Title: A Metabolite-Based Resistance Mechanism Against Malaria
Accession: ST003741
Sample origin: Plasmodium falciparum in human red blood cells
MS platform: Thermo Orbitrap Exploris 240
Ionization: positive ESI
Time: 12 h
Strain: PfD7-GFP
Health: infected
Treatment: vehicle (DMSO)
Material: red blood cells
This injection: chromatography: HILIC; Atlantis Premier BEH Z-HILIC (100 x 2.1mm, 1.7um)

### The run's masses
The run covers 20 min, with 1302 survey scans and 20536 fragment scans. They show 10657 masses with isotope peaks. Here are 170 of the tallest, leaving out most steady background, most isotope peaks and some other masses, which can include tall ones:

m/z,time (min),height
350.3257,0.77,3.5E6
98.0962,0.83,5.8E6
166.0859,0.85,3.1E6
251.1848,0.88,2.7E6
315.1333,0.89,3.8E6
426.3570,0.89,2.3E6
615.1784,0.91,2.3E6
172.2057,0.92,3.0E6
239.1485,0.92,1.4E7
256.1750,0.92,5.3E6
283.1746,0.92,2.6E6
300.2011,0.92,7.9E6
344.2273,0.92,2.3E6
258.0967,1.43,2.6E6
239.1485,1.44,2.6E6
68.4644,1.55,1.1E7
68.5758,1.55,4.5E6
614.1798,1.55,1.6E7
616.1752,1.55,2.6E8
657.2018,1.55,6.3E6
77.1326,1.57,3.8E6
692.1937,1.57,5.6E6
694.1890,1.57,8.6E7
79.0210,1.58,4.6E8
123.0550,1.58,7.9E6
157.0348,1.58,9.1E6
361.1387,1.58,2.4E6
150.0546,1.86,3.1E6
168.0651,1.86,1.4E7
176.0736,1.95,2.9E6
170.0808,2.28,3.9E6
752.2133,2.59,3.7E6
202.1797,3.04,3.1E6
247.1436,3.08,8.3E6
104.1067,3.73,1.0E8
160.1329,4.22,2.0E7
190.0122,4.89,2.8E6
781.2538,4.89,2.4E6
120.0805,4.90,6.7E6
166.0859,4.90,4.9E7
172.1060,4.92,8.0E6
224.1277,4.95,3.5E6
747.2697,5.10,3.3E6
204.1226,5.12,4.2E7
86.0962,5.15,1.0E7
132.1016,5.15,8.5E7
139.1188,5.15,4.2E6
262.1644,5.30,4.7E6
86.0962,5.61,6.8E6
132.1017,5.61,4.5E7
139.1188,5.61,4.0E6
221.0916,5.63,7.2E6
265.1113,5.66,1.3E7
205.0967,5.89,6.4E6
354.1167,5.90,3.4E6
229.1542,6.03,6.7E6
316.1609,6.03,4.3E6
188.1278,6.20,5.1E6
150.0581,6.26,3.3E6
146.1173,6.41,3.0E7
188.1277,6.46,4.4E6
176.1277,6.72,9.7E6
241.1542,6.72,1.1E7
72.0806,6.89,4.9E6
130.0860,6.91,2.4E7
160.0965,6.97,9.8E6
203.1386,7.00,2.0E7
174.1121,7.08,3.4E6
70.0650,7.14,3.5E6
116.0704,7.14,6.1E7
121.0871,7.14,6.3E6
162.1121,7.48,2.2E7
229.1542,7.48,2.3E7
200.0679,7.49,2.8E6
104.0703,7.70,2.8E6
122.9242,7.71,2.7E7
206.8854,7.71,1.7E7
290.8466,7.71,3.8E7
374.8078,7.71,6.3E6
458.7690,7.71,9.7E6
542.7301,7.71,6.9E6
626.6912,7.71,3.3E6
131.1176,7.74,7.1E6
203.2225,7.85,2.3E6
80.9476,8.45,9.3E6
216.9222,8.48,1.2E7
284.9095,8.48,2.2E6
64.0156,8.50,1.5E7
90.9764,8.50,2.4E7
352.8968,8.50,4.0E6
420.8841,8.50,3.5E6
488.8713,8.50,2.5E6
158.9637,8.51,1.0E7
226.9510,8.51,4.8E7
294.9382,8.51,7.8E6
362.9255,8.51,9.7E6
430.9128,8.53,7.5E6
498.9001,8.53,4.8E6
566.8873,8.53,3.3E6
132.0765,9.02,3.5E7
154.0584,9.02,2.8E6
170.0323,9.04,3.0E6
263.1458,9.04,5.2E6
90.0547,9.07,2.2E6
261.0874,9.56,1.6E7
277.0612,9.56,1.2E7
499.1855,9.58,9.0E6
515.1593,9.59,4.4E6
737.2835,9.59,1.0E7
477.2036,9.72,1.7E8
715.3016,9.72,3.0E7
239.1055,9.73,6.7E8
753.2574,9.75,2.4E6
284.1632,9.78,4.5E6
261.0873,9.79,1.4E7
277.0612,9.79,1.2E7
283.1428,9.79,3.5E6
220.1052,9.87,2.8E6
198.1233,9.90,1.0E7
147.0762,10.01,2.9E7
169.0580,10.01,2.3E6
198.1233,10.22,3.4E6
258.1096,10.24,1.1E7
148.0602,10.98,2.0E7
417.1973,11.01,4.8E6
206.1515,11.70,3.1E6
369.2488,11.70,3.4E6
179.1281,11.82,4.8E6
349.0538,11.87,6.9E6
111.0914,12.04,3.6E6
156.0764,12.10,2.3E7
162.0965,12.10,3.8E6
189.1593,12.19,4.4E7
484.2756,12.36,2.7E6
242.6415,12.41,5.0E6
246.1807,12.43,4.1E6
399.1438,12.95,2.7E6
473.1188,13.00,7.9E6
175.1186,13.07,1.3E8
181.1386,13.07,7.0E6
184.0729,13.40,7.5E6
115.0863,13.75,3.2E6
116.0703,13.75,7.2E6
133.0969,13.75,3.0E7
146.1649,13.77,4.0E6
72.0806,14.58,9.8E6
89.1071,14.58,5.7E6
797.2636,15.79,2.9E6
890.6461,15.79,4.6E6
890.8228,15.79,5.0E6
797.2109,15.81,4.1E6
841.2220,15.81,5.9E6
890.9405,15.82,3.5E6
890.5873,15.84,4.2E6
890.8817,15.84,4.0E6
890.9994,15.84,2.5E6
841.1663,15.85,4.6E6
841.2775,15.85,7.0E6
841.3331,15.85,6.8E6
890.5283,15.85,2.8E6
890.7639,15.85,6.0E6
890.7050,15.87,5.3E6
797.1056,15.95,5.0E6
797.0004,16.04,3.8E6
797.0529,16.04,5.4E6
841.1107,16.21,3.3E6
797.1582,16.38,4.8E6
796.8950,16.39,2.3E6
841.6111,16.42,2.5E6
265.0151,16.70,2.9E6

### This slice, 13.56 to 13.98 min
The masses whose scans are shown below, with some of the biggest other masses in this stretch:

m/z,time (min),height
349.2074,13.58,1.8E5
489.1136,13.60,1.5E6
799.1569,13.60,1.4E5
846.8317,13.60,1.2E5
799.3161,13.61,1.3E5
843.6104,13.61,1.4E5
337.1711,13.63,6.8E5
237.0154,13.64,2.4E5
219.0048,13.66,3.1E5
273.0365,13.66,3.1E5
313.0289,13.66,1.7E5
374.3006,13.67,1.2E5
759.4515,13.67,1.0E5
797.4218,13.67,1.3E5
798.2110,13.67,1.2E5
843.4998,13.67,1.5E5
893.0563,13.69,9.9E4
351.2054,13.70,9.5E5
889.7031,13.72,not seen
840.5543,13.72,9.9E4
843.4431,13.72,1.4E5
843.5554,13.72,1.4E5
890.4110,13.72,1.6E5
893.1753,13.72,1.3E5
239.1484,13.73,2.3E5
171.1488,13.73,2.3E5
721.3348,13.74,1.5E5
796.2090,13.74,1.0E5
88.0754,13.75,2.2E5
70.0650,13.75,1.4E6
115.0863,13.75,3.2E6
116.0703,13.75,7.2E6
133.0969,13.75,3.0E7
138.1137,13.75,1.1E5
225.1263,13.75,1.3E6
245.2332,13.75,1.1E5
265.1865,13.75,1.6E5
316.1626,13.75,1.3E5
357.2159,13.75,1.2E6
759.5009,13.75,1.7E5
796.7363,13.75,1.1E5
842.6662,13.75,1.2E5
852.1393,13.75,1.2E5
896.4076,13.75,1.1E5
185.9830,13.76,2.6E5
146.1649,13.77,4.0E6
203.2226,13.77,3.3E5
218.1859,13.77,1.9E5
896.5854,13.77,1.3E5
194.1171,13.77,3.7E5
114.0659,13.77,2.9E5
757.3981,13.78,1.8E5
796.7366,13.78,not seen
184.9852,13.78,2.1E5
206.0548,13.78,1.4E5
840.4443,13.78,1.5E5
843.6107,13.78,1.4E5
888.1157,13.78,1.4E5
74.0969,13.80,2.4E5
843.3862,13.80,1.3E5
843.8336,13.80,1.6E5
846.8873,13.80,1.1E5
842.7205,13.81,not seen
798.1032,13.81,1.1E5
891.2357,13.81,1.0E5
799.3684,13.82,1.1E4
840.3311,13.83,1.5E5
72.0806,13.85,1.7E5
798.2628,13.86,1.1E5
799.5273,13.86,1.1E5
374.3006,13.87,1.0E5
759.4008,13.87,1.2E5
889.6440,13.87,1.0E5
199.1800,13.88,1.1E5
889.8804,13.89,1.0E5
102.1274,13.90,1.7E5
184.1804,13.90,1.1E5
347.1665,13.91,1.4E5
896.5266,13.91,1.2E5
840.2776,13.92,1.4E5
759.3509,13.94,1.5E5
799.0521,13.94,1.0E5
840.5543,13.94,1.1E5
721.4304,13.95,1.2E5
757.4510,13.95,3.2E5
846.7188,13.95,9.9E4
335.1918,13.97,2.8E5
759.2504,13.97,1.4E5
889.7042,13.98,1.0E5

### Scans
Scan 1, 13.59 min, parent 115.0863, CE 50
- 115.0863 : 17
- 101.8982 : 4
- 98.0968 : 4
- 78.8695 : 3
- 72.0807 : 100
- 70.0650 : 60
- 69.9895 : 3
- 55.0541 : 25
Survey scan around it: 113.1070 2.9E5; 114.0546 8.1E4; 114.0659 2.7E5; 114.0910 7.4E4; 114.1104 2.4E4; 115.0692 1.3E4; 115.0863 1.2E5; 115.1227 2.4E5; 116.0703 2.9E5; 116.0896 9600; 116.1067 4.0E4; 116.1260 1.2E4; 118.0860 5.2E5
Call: Likely formula C5H10N2O ([M+H]+, ion C5H11N2O+). Estimated probability 0.89. The spectrum may be mixed.
Peak formulas, by exact mass:
  115.0863 = C5H11N2O+ (precursor)
  72.0807 = C4H10N+ (loss of HNCO)
  70.0650 = C4H8N+ (loss of CH3NO)
  55.0541 = C4H7+ (loss of CH4N2O)

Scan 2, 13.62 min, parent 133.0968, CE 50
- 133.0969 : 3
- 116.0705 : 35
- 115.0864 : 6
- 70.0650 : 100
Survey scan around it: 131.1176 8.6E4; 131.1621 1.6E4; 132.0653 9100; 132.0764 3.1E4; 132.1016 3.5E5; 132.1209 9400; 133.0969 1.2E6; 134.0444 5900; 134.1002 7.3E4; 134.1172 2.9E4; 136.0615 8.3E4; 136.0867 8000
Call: [M+H]+ of C5H12N2O2, probably Ornithine, NCCCC(N)C(=O)O. Estimated probability 0.83. Class: Carboxylic acids and derivatives.
Candidates for C5H12N2O2 [M+H]+, with the chance of each:
  Ornithine, NCCCC(N)C(=O)O (0.83)
  other (0.17)
Peak formulas, by exact mass:
  133.0969 = C5H13N2O2+ (precursor)
  116.0705 = C5H10NO2+ (loss of NH3)
  115.0864 = C5H11N2O+ (loss of H2O)
  70.0650 = C4H8N+ (loss of CH5NO2)

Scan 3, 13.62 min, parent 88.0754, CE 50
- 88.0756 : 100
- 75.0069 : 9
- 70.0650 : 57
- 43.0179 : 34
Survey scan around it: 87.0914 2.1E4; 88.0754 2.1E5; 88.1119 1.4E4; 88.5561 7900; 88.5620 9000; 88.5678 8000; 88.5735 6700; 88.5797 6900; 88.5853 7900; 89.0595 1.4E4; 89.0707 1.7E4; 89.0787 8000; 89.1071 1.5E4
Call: Likely formula C4H9NO ([M+H]+, ion C4H10NO+). Estimated probability 0.79.
Candidates for C4H9NO [M+H]+, with the chance of each:
  3-aminobut-3-en-2-ol, C=C(N)C(C)O (0.09)
  2-(1-Aziridinyl)ethanol, OCCN1CC1 (0.05)
  other (0.86)
Peak formulas, by exact mass:
  88.0756 = C4H10NO+ (precursor)
  70.0650 = C4H8N+ (loss of H2O)
  43.0179 = C2H3O+ (loss of C2H7N)

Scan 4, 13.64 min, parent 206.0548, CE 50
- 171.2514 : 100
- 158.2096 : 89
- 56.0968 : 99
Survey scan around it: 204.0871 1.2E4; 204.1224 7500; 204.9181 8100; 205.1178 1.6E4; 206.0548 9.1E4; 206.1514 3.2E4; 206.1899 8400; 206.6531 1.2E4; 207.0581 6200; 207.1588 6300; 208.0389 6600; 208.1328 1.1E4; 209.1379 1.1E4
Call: Ion formula C5H14NNaO4P+; adduct and structure open. This scan alone may not settle the call. Some main peaks are unassigned, so the spectrum may be mixed.

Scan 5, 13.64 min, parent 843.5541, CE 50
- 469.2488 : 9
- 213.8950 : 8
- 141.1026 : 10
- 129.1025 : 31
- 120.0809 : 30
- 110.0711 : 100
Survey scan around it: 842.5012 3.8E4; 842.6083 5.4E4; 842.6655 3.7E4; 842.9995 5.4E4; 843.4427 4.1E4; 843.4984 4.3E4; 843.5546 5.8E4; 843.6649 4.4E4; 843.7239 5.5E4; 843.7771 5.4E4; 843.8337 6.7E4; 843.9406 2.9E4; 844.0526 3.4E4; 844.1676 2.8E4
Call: By mass alone: 129.1025 C6H13N2O+, 120.0809 C8H10N+, 110.0711 C5H8N3+. Possible markers: 120.0809 (phenylalanine immonium), 110.0711 (histidine immonium). No confident formula. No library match. The spectrum may be mixed.

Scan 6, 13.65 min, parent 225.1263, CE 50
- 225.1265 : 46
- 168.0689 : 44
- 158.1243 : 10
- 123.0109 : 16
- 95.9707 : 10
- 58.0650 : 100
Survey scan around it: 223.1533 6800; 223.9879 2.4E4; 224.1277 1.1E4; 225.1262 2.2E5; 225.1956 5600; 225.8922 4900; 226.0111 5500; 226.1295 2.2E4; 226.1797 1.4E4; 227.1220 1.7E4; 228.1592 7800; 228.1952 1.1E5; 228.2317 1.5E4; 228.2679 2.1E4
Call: Likely formula C8H20N2O3S ([M+H]+, ion C8H21N2O3S+). Estimated probability 0.72.
Peak formulas, by exact mass:
  225.1265 = C8H21N2O3S+ (precursor)
  168.0689 = C5H14NO3S+ (loss of C3H7N)
  123.0109 = C3H7O3S+
  58.0650 = C3H8N+

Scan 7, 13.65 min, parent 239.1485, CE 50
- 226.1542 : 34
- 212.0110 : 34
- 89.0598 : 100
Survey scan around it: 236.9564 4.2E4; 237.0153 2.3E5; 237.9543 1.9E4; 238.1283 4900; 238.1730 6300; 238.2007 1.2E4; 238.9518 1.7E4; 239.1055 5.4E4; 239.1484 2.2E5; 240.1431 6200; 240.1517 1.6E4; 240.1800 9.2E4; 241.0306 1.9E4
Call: Likely formula C10H22O6 ([M+H]+, ion C10H23O6+). Estimated probability 0.70.
Candidates for C10H22O6 [M+H]+, with the chance of each:
  pentaethylene glycol, OCCOCCOCCOCCOCCO (0.46)
  other (0.54)
Peak formulas, by exact mass:
  89.0598 = C4H9O2+

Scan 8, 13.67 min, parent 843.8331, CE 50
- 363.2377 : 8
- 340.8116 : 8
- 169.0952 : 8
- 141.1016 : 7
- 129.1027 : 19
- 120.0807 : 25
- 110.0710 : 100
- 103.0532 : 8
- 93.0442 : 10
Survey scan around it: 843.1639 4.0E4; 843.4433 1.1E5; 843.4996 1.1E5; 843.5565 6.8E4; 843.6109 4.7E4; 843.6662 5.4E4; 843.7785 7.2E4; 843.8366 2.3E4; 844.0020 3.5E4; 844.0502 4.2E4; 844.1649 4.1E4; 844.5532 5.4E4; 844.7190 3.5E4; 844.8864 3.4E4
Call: By mass alone: 120.0807 C8H10N+, 110.0710 C5H8N3+, 93.0442 C5H5N2+. Possible markers: 120.0807 (phenylalanine immonium), 110.0710 (histidine immonium). No confident formula. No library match. The spectrum may be mixed.

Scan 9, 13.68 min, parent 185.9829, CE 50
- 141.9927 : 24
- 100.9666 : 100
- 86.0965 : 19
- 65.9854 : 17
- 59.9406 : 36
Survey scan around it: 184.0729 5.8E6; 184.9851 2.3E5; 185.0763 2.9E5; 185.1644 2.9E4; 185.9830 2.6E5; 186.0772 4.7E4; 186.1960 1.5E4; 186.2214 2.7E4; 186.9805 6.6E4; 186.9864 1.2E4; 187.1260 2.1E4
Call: Likely inorganic or metal-containing ion. Estimated probability 0.80.

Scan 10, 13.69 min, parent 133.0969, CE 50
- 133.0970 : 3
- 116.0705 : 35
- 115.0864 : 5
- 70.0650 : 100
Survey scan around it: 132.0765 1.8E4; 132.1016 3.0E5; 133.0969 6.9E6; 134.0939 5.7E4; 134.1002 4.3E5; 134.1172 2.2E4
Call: [M+H]+ of C5H12N2O2, probably Ornithine, NCCCC(N)C(=O)O. Estimated probability 0.83. Class: Carboxylic acids and derivatives.
Candidates for C5H12N2O2 [M+H]+, with the chance of each:
  Ornithine, NCCCC(N)C(=O)O (0.83)
  other (0.17)
Peak formulas, by exact mass:
  133.0970 = C5H13N2O2+ (precursor)
  116.0705 = C5H10NO2+ (loss of NH3)
  115.0864 = C5H11N2O+ (loss of H2O)
  70.0650 = C4H8N+ (loss of CH5NO2)

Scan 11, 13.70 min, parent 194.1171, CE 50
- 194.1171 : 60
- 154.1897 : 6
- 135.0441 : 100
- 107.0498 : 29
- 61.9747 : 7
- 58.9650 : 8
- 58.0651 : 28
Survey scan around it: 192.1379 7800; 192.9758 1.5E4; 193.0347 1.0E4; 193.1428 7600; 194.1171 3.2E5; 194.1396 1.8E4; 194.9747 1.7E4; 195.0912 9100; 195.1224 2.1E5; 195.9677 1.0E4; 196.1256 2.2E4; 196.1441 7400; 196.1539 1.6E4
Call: Precursor loses C3H9N to 135.0441. By mass alone: 58.0651 C3H8N+. No confident formula. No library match.

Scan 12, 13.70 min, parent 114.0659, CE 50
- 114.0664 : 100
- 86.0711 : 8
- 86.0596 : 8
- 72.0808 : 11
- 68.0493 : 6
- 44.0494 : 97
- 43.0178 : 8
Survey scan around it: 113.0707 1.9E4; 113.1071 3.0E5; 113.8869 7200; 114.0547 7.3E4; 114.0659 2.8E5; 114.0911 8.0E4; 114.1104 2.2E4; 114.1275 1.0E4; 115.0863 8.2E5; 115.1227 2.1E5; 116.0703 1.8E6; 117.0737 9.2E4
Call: [M+H]+ of C4H7N3O, probably Creatinine, CN1CC(=O)NC1=N. Estimated probability 0.87. Class: Carboxylic acids and derivatives.
Candidates for C4H7N3O [M+H]+, with the chance of each:
  Creatinine, CN1CC(=O)NC1=N (0.87)
  other (0.13)
Peak formulas, by exact mass:
  114.0664 = C4H8N3O+ (precursor)
  86.0711 = C3H8N3+ (loss of CO)
  44.0494 = C2H6N+ (loss of C2H2N2O)
  43.0178 = C2H3O+ (loss of C2H5N3)

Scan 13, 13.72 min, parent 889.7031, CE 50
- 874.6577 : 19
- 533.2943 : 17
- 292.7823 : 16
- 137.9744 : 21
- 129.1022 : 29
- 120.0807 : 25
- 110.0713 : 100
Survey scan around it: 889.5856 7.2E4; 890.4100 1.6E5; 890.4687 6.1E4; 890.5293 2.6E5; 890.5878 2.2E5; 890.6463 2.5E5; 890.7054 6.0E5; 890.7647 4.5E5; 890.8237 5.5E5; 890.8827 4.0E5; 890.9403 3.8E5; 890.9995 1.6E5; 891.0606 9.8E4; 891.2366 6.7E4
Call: By mass alone: 129.1022 C6H13N2O+, 120.0807 C8H10N+, 110.0713 C5H8N3+. Possible markers: 120.0807 (phenylalanine immonium), 110.0713 (histidine immonium). No confident formula. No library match.

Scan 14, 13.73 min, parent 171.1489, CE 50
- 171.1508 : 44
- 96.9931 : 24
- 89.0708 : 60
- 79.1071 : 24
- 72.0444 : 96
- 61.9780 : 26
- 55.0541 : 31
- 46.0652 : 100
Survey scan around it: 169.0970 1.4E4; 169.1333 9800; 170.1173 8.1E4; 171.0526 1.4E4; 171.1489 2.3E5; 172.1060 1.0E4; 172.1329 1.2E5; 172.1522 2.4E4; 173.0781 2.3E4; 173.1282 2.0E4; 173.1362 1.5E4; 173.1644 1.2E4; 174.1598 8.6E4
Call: [M+H]+ of C9H18N2O, probably 3-Cyclohexyl-1,1-dimethylurea, CN(C)C(=O)NC1CCCCC1. Estimated probability 0.89. Class: Organic carbonic acids and derivatives.
Candidates for C9H18N2O [M+H]+, with the chance of each:
  3-Cyclohexyl-1,1-dimethylurea, CN(C)C(=O)NC1CCCCC1 (0.89)
  other (0.11)
Peak formulas, by exact mass:
  171.1508 = C9H19N2O+ (precursor)
  89.0708 = C3H9N2O+ (loss of C6H10)
  72.0444 = C3H6NO+ (loss of C6H13N)
  55.0541 = C4H7+
  46.0652 = C2H8N+

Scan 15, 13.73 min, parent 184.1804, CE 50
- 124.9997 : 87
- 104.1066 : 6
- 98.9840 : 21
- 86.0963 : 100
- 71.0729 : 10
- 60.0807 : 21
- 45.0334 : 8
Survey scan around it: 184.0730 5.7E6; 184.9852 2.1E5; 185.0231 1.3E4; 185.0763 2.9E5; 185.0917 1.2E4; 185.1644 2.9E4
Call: Best ion formula, uncertain: C10H22N3+. Estimated probability 0.84. The spectrum may be mixed.
Peak formulas, by exact mass:
  86.0963 = C5H12N+ (loss of C5H10N2)
  60.0807 = C3H10N+

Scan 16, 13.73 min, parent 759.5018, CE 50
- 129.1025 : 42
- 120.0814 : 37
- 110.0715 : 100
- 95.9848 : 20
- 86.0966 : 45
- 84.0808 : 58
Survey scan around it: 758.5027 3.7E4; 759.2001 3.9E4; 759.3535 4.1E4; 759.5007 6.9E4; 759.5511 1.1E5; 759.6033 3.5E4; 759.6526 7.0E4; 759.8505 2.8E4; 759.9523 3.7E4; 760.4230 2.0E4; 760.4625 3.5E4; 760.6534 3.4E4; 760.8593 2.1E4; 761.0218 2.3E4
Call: By mass alone: 129.1025 C6H13N2O+, 110.0715 C5H8N3+, 86.0966 C5H12N+, 84.0808 C5H10N+. Possible markers: 110.0715 (histidine immonium), 86.0966 (leucine or isoleucine immonium), 84.0808 (lysine or pipecolate immonium). No confident formula. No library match. The spectrum may be mixed.

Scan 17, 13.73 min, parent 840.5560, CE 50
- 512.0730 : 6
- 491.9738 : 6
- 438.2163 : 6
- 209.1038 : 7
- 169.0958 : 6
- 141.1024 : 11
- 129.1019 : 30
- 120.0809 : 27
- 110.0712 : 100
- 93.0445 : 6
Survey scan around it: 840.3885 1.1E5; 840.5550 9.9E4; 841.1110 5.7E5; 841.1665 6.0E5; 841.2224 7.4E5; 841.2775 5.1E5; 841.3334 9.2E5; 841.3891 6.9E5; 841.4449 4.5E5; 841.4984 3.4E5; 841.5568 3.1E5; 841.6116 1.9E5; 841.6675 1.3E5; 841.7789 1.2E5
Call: By mass alone: 141.1024 C7H13N2O+, 129.1019 C6H13N2O+, 120.0809 C8H10N+, 110.0712 C5H8N3+, 93.0445 C5H5N2+. Possible markers: 120.0809 (phenylalanine immonium), 110.0712 (histidine immonium). No confident formula. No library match. The spectrum may be mixed.

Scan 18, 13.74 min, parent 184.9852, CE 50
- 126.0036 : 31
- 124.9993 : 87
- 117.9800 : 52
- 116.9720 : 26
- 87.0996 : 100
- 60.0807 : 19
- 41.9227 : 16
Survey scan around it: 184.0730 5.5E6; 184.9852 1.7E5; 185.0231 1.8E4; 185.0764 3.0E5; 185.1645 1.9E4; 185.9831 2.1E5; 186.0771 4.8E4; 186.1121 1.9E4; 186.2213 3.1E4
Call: Likely inorganic or metal-containing ion. This scan alone may not settle the call. Estimated probability 0.78. The spectrum may be mixed.

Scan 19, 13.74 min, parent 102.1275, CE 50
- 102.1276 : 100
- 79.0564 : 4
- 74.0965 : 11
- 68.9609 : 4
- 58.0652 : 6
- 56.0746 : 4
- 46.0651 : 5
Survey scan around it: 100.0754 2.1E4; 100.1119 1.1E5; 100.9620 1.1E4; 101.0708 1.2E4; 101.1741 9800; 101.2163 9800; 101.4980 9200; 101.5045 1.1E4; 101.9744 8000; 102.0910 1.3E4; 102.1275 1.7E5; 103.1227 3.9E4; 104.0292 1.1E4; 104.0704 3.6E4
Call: [M+H]+ of C6H15N; best candidate, uncertain: Triethylamine, CCN(CC)CC. Estimated probability 0.68. Class: Organonitrogen compounds.
Candidates for C6H15N [M+H]+, with the chance of each:
  Triethylamine, CCN(CC)CC (0.68)
  other (0.32)
Peak formulas, by exact mass:
  102.1276 = C6H16N+ (precursor)
  74.0965 = C4H12N+ (loss of C2H4)
  58.0652 = C3H8N+ (loss of C3H8)
  46.0651 = C2H8N+ (loss of C4H8)

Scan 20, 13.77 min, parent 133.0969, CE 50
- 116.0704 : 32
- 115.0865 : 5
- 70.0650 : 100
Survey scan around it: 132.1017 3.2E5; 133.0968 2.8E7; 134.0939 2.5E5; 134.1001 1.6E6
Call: [M+H]+ of C5H12N2O2, probably Ornithine, NCCCC(N)C(=O)O. Estimated probability 0.83. Class: Carboxylic acids and derivatives.
Candidates for C5H12N2O2 [M+H]+, with the chance of each:
  Ornithine, NCCCC(N)C(=O)O (0.83)
  other (0.17)
Peak formulas, by exact mass:
  116.0704 = C5H10NO2+ (loss of NH3)
  115.0865 = C5H11N2O+ (loss of H2O)
  70.0650 = C4H8N+ (loss of CH5NO2)

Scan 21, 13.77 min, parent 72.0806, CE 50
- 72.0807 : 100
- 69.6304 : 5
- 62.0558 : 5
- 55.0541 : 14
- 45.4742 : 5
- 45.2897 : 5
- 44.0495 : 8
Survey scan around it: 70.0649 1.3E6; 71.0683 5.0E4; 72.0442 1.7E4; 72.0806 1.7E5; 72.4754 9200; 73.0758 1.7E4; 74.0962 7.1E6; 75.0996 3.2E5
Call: Ion formula C4H10N+; adduct and structure open. May be an in-source fragment. Estimated probability 1.00.
Peak formulas, by exact mass:
  72.0807 = C4H10N+ (precursor)
  55.0541 = C4H7+ (loss of NH3)
  44.0495 = C2H6N+ (loss of C2H4)

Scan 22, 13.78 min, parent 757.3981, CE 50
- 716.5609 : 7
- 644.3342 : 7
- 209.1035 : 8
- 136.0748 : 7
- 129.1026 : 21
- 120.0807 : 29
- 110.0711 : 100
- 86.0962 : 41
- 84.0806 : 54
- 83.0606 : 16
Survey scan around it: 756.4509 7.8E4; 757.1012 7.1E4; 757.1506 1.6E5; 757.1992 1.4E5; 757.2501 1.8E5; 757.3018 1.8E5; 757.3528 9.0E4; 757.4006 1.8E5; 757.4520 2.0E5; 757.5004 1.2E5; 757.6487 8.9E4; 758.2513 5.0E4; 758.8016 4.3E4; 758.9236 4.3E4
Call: By mass alone: 120.0807 C8H10N+, 110.0711 C5H8N3+, 86.0962 C5H12N+, 84.0806 C5H10N+, 83.0606 C4H7N2+. Possible markers: 120.0807 (phenylalanine immonium), 110.0711 (histidine immonium), 86.0962 (leucine or isoleucine immonium). No confident formula. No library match. The spectrum may be mixed.

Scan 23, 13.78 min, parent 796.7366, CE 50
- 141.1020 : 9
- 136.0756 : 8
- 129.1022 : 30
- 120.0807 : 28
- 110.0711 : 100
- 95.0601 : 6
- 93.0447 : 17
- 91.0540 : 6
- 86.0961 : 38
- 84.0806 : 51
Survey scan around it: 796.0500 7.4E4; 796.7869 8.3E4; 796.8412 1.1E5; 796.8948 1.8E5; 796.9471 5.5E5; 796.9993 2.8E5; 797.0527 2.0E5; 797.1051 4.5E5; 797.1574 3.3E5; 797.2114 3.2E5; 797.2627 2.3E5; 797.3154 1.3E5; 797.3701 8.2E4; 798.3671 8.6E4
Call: By mass alone: 141.1020 C7H13N2O+, 136.0756 C8H10NO+, 129.1022 C6H13N2O+, 120.0807 C8H10N+, 110.0711 C5H8N3+, 95.0601 C5H7N2+, 93.0447 C5H5N2+, 91.0540 C7H7+, 86.0961 C5H12N+, 84.0806 C5H10N+. Possible markers: 120.0807 (phenylalanine immonium), 110.0711 (histidine immonium), 86.0961 (leucine or isoleucine immonium). No confident formula. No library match.

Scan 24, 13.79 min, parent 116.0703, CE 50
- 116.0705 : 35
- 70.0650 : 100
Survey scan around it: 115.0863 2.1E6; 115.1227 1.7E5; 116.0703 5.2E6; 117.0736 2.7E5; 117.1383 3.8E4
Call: Appears at about the same time as scan 2, and together they fit one molecule, C5H12N2O2, as [M+H]+ there and [M+H-NH3]+ here. Without that clue: [M+H]+ of C5H9NO2; probably Proline, O=C(O)C1CCCN1 or a near isomer. Estimated probability 0.85. Class: Carboxylic acids and derivatives.
Candidates for C5H9NO2 [M+H]+, with the chance of each:
  Proline, O=C(O)C1CCCN1 (0.46)
  other (0.54)
Peak formulas, by exact mass:
  116.0705 = C5H10NO2+ (precursor)
  70.0650 = C4H8N+ (loss of CH2O2)

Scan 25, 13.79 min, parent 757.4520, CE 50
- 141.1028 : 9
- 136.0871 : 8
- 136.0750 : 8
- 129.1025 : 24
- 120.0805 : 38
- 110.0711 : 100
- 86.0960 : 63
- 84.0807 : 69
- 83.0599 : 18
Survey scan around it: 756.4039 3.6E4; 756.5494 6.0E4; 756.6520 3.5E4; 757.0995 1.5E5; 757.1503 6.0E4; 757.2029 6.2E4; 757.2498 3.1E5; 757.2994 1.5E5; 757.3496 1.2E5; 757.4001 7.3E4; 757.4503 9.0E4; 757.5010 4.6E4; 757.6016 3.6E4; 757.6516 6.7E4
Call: By mass alone: 136.0871 C7H10N3+, 129.1025 C6H13N2O+, 120.0805 C8H10N+, 110.0711 C5H8N3+, 86.0960 C5H12N+, 84.0807 C5H10N+, 83.0599 C4H7N2+. Possible markers: 120.0805 (phenylalanine immonium), 110.0711 (histidine immonium), 86.0960 (leucine or isoleucine immonium). No confident formula. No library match. The spectrum may be mixed.

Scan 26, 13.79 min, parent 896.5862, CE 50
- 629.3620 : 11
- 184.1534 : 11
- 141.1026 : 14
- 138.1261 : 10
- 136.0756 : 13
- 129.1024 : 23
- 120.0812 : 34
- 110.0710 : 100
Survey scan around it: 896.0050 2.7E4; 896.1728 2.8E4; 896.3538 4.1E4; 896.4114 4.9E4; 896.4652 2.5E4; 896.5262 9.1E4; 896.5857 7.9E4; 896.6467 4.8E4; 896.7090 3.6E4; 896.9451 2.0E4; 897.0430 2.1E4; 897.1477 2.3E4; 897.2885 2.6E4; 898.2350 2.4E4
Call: By mass alone: 136.0756 C8H10NO+, 129.1024 C6H13N2O+, 110.0710 C5H8N3+. Possible markers: 110.0710 (histidine immonium). No confident formula. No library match. The spectrum may be mixed.

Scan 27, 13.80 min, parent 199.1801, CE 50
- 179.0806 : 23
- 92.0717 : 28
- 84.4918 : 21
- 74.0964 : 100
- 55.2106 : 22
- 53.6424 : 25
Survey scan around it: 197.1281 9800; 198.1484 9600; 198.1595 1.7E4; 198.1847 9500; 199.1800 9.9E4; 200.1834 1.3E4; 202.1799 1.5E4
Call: Likely formula C11H22N2O ([M+H]+, ion C11H23N2O+). Some main peaks are unassigned, so the spectrum may be mixed.

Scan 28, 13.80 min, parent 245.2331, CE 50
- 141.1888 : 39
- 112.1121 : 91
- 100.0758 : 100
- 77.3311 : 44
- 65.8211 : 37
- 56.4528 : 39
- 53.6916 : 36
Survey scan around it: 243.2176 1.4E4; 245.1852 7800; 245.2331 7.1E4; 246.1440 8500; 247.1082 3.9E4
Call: Ion formula C12H29N4O+; adduct and structure open. This scan alone may not settle the call. Some main peaks are unassigned, so the spectrum may be mixed.

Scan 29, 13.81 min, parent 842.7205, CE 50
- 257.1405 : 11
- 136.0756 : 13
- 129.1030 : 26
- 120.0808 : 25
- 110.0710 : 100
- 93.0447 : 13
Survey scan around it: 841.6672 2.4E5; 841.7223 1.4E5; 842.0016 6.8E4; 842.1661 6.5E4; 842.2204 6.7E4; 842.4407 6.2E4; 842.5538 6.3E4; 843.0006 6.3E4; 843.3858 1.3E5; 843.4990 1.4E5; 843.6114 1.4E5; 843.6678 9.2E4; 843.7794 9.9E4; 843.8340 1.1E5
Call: Best ion formula, uncertain: C53H96NO6+. This scan alone may not settle the call. Some main peaks are unassigned, so the spectrum may be mixed.

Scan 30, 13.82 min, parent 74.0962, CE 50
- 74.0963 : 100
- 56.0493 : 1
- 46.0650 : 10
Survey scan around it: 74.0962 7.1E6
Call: Ion formula C4H12N+; adduct and structure open. Estimated probability 1.00. Class: Organonitrogen compounds. May be an in-source fragment.
Peak formulas, by exact mass:
  74.0963 = C4H12N+ (precursor)
  46.0650 = C2H8N+ (loss of C2H4)

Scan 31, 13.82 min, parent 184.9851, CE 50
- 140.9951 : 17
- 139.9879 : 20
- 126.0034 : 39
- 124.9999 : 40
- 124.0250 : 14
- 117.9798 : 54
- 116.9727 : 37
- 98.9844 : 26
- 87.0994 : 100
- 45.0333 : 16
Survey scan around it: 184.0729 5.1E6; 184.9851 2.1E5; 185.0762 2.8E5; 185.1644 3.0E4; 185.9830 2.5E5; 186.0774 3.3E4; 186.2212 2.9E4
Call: Likely inorganic or metal-containing ion. This scan alone may not settle the call. Estimated probability 0.78. The spectrum may be mixed.

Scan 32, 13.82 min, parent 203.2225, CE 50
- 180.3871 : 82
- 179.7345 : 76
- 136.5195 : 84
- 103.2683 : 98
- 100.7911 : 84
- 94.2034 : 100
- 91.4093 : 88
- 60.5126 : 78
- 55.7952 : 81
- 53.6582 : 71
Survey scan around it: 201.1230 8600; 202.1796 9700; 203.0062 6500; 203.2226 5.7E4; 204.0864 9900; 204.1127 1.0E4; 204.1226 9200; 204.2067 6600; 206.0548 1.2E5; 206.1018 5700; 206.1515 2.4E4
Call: Ion formula C10H27N4+; adduct and structure open. This scan alone may not settle the call. Some main peaks are unassigned, so the spectrum may be mixed.

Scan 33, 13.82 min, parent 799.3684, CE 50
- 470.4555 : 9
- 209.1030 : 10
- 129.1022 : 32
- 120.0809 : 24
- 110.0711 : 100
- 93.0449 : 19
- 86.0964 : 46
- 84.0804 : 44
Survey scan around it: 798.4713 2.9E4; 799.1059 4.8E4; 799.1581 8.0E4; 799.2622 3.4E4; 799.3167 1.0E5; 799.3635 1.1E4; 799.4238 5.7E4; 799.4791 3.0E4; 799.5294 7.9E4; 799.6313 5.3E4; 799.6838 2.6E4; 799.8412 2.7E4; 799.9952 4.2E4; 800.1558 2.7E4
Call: By mass alone: 129.1022 C6H13N2O+, 120.0809 C8H10N+, 110.0711 C5H8N3+, 93.0449 C5H5N2+, 86.0964 C5H12N+, 84.0804 C5H10N+. Possible markers: 120.0809 (phenylalanine immonium), 110.0711 (histidine immonium), 86.0964 (leucine or isoleucine immonium). No confident formula. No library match. The spectrum may be mixed.

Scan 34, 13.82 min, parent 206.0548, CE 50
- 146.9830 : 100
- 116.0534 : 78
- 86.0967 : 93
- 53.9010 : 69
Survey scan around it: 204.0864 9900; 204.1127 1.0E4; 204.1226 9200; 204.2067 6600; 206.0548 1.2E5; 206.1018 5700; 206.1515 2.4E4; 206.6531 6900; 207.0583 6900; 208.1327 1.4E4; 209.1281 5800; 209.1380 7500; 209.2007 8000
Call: Best ion formula, uncertain: C5H14NNaO4P+.

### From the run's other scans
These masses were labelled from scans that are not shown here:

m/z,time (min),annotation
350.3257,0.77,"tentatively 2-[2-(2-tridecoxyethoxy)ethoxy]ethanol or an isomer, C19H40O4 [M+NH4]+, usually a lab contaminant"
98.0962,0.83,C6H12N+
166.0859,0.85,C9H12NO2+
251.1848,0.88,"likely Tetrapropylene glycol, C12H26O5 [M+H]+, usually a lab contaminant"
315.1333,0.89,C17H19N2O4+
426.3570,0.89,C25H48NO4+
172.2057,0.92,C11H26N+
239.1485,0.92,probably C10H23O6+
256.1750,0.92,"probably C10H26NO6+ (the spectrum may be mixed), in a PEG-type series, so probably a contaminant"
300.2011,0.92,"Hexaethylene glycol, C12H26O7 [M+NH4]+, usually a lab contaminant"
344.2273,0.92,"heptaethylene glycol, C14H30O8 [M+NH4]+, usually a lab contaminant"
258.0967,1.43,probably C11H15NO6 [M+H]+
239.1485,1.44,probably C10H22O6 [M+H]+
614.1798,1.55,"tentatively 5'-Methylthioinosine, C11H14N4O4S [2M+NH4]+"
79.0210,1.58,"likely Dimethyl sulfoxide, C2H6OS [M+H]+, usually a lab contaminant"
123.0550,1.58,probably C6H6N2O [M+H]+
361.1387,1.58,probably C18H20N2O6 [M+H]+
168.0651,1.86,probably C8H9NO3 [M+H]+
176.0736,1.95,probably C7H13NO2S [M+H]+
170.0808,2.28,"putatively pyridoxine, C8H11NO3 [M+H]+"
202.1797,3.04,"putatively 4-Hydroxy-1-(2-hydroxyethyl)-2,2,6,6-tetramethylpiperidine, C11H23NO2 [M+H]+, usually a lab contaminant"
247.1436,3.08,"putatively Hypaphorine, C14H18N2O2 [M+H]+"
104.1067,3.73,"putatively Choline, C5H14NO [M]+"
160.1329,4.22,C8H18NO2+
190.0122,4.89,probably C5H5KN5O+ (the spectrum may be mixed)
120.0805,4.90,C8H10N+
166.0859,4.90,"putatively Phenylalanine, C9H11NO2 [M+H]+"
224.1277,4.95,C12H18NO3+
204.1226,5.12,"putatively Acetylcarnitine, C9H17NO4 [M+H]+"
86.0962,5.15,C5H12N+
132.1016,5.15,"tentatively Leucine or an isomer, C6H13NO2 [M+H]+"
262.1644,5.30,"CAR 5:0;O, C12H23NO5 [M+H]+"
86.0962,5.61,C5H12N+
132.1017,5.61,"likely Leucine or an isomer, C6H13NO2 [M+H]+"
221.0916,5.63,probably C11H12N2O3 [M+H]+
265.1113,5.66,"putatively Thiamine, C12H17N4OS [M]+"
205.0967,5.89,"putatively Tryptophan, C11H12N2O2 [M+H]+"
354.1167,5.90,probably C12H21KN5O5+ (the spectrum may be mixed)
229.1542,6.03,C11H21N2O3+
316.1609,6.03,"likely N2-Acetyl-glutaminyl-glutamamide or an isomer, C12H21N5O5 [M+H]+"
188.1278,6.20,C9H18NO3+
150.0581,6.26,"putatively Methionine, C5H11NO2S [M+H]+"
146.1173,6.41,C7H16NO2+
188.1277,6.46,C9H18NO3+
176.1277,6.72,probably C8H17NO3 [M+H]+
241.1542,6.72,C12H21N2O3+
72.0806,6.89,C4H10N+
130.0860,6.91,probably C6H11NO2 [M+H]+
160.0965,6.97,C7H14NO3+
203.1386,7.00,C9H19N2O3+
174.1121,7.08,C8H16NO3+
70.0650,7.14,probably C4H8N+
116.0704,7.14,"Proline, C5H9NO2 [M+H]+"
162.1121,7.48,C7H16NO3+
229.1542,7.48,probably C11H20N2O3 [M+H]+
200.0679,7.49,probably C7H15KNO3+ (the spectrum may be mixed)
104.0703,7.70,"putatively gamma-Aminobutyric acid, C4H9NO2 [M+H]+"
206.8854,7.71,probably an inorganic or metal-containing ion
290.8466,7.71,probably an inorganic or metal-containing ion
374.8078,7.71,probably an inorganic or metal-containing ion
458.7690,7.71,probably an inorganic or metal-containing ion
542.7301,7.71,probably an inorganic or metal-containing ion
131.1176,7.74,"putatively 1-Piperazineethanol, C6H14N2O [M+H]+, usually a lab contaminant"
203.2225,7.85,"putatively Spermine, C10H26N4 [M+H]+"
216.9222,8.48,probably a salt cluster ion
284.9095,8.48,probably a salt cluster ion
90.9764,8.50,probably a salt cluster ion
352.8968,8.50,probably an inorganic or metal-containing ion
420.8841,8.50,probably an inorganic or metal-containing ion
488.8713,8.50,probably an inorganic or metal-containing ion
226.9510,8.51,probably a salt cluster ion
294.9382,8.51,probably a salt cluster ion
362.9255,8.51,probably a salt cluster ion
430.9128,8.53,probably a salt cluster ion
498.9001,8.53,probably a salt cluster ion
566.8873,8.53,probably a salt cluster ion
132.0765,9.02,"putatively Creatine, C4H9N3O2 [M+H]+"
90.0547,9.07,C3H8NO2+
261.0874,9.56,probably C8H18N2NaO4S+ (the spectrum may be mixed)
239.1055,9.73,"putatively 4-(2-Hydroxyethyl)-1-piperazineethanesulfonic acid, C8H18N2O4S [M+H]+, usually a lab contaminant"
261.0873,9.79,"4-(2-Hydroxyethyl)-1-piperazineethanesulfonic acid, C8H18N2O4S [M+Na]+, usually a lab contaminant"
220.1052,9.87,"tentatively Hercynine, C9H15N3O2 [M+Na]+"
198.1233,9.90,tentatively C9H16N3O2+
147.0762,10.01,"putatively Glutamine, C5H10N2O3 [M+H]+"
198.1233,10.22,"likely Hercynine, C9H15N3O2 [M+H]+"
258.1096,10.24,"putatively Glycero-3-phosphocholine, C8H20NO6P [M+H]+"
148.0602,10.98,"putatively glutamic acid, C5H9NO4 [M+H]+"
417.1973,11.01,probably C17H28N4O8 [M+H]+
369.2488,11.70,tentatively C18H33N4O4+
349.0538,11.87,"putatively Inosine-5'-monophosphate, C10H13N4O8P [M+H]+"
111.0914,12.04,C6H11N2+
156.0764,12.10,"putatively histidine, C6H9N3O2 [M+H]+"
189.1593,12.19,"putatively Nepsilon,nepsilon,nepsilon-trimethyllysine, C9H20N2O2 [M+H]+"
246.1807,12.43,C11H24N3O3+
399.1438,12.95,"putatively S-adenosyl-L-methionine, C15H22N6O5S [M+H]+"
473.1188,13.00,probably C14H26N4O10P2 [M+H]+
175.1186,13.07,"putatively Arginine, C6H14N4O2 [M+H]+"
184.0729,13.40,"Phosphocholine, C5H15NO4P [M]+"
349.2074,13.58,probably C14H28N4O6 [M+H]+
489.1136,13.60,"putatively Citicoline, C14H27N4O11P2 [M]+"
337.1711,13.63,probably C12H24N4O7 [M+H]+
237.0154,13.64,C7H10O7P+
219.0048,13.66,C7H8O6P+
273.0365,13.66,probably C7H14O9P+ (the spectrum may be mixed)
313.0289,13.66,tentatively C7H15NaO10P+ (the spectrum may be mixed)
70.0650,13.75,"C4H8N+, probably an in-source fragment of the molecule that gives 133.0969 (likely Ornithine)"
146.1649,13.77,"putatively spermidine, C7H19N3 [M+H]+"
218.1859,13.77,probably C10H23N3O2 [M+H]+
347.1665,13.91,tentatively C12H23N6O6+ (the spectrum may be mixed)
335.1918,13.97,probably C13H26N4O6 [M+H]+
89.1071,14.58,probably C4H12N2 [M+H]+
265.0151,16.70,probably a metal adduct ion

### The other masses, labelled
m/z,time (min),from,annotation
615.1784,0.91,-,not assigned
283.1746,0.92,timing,"probably [M+H]+ of the molecule that gives 300.2011 (Hexaethylene glycol), usually a lab contaminant"
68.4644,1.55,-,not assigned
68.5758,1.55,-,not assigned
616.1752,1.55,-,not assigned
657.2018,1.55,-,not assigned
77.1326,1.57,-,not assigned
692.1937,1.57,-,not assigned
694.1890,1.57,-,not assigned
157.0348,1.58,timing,"probably [2M+H]+ of the molecule that gives 79.0210 (likely Dimethyl sulfoxide), usually a lab contaminant"
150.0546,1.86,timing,probably [M+H-H2O]+ of the molecule that gives 168.0651 (C8H9NO3)
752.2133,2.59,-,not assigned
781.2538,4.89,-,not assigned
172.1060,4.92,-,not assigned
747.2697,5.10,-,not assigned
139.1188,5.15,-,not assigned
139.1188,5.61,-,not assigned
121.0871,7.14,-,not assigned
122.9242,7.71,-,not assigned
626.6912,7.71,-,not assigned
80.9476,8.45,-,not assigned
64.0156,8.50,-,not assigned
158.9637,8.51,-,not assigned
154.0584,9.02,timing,probably [M+Na]+ of the molecule that gives 132.0765 (putatively Creatine)
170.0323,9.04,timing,probably [M+K]+ of the molecule that gives 132.0765 (putatively Creatine)
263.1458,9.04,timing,probably [2M+H]+ of the molecule that gives 132.0765 (putatively Creatine)
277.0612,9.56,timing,probably [M+K]+ of the molecule that gives 261.0874 (C8H18N2O4S)
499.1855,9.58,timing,probably [2M+Na]+ of the molecule that gives 261.0874 (C8H18N2O4S)
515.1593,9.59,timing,probably [2M+K]+ of the molecule that gives 261.0874 (C8H18N2O4S)
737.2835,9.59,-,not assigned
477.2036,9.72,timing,"probably [2M+H]+ of the molecule that gives 239.1055 (C8H18N2O4S), usually a lab contaminant"
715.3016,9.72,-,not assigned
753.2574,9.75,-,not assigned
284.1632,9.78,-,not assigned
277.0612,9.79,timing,"probably [M+K]+ of the molecule that gives 261.0873 (C8H18N2O4S), usually a lab contaminant"
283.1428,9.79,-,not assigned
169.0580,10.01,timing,probably [M+Na]+ of the molecule that gives 147.0762 (putatively Glutamine)
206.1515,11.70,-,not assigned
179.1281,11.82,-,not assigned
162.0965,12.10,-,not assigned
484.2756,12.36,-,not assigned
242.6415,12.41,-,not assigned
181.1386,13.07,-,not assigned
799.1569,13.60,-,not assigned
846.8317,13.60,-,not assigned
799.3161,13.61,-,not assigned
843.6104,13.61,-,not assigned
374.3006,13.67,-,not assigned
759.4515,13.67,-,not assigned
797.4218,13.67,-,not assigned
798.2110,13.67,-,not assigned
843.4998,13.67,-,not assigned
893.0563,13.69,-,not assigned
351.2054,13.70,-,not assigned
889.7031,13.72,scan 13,not assigned
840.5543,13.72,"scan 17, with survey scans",probably an isotope peak of 840.2195
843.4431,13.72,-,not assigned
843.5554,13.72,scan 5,not assigned
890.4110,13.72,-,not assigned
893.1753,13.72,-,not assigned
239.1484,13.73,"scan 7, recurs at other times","probably C10H22O6 [M+H]+ (perhaps background, or a peak's tail)"
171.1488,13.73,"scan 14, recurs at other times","likely 3-Cyclohexyl-1,1-dimethylurea, C9H18N2O [M+H]+ (perhaps background, or a peak's tail)"
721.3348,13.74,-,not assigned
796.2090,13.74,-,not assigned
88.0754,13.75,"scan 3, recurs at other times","probably C4H9NO [M+H]+ (perhaps background, or a peak's tail)"
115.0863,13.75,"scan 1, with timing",probably [M+H-H2O]+ of the molecule that gives 133.0969 (likely Ornithine)
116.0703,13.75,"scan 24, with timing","likely Proline or an isomer, C5H9NO2 [M+H]+, though it may just be [M+H-NH3]+ of the molecule that gives 133.0969 (likely Ornithine)"
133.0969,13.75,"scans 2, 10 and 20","likely Ornithine, C5H12N2O2 [M+H]+"
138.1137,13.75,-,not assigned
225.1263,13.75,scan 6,probably C8H20N2O3S [M+H]+
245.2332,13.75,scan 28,probably C12H29N4O+ (the spectrum may be mixed)
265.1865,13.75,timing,probably [2M+H]+ of the molecule that gives 133.0969 (likely Ornithine)
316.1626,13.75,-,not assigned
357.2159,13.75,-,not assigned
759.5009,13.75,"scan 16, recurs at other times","not assigned (perhaps background, or a peak's tail)"
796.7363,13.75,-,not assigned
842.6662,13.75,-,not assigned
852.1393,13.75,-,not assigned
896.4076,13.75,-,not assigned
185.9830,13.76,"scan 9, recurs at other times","probably an inorganic or metal-containing ion (perhaps background, or a peak's tail)"
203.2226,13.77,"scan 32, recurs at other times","probably C10H27N4+ (the spectrum may be mixed) (perhaps background, or a peak's tail)"
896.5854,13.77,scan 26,not assigned
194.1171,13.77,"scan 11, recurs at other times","not assigned (perhaps background, or a peak's tail)"
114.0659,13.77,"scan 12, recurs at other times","likely Creatinine, C4H7N3O [M+H]+ (perhaps background, or a peak's tail)"
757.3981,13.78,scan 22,not assigned
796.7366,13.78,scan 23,not assigned
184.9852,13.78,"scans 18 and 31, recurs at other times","probably an inorganic or metal-containing ion (perhaps background, or a peak's tail)"
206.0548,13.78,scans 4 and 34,probably C5H14NNaO4P+ (the spectrum may be mixed)
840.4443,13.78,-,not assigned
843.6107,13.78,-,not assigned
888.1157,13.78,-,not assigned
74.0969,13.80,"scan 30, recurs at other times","C4H12N+ (perhaps background, or a peak's tail)"
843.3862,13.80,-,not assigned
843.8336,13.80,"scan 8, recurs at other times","not assigned (perhaps background, or a peak's tail)"
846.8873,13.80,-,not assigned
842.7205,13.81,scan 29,"tentatively C53H96NO6+ (the spectrum may be mixed) (not in the survey scan, so doubtful)"
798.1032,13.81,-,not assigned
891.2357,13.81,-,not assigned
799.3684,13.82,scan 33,not assigned
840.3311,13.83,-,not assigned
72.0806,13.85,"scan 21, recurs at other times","C4H10N+ (perhaps background, or a peak's tail)"
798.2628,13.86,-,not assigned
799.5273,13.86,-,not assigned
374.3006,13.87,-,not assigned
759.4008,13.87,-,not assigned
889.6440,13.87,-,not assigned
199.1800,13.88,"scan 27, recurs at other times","probably C11H22N2O [M+H]+ (the spectrum may be mixed) (perhaps background, or a peak's tail)"
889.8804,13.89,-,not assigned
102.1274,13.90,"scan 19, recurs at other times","tentatively Triethylamine, C6H15N [M+H]+, usually a lab contaminant (perhaps background, or a peak's tail)"
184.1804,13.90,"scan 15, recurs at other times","tentatively C10H22N3+ (the spectrum may be mixed) (perhaps background, or a peak's tail)"
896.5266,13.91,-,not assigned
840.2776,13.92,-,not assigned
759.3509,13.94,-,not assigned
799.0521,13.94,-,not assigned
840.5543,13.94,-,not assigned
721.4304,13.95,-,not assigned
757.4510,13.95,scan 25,not assigned
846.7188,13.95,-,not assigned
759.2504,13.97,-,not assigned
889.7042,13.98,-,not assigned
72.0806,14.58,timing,probably [M+H-NH3]+ of the molecule that gives 89.1071 (C4H12N2)
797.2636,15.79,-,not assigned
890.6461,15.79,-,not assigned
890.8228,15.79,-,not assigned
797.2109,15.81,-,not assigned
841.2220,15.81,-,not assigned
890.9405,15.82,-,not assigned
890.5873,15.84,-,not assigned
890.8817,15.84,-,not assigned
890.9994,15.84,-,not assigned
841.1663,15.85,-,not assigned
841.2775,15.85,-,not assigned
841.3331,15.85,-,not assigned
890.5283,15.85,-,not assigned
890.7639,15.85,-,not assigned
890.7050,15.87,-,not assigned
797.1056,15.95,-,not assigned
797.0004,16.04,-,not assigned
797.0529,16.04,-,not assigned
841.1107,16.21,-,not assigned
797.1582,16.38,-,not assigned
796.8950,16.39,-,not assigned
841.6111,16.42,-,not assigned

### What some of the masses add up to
- At 0.92 min, 2 masses probably come from one molecule, Hexaethylene glycol (C12H26O7), usually a lab contaminant: 300.2011 [M+NH4]+ and 283.1746 [M+H]+.
- At 1.58 min, 2 masses probably come from one molecule, likely Dimethyl sulfoxide (C2H6OS), usually a lab contaminant: 79.0210 [M+H]+ and 157.0348 [2M+H]+.
- At 1.86 min, 2 masses probably come from one molecule, C8H9NO3: 168.0651 [M+H]+ and 150.0546 [M+H-H2O]+.
- At 9.02 min, 4 masses probably come from one molecule, putatively Creatine (C4H9N3O2): 132.0765 [M+H]+, 154.0584 [M+Na]+, 170.0323 [M+K]+ and 263.1458 [2M+H]+.
- At 9.56 min, 4 masses probably come from one molecule, C8H18N2O4S: 261.0874 [M+Na]+, 277.0612 [M+K]+, 499.1855 [2M+Na]+ and 515.1593 [2M+K]+.
- At 9.73 min, 2 masses probably come from one molecule, putatively 4-(2-Hydroxyethyl)-1-piperazineethanesulfonic acid (C8H18N2O4S), usually a lab contaminant: 239.1055 [M+H]+ and 477.2036 [2M+H]+.
- At 9.79 min, 2 masses probably come from one molecule, 4-(2-Hydroxyethyl)-1-piperazineethanesulfonic acid (C8H18N2O4S), usually a lab contaminant: 261.0873 [M+Na]+ and 277.0612 [M+K]+.
- At 10.01 min, 2 masses probably come from one molecule, putatively Glutamine (C5H10N2O3): 147.0762 [M+H]+ and 169.0580 [M+Na]+.
- At 13.75 min, 4 masses probably come from one molecule, likely Ornithine (C5H12N2O2): 133.0969 [M+H]+, 115.0863 [M+H-H2O]+, 265.1865 [2M+H]+ and 70.0650 fragment.
- At 14.58 min, 2 masses probably come from one molecule, C4H12N2: 89.1071 [M+H]+ and 72.0806 [M+H-NH3]+.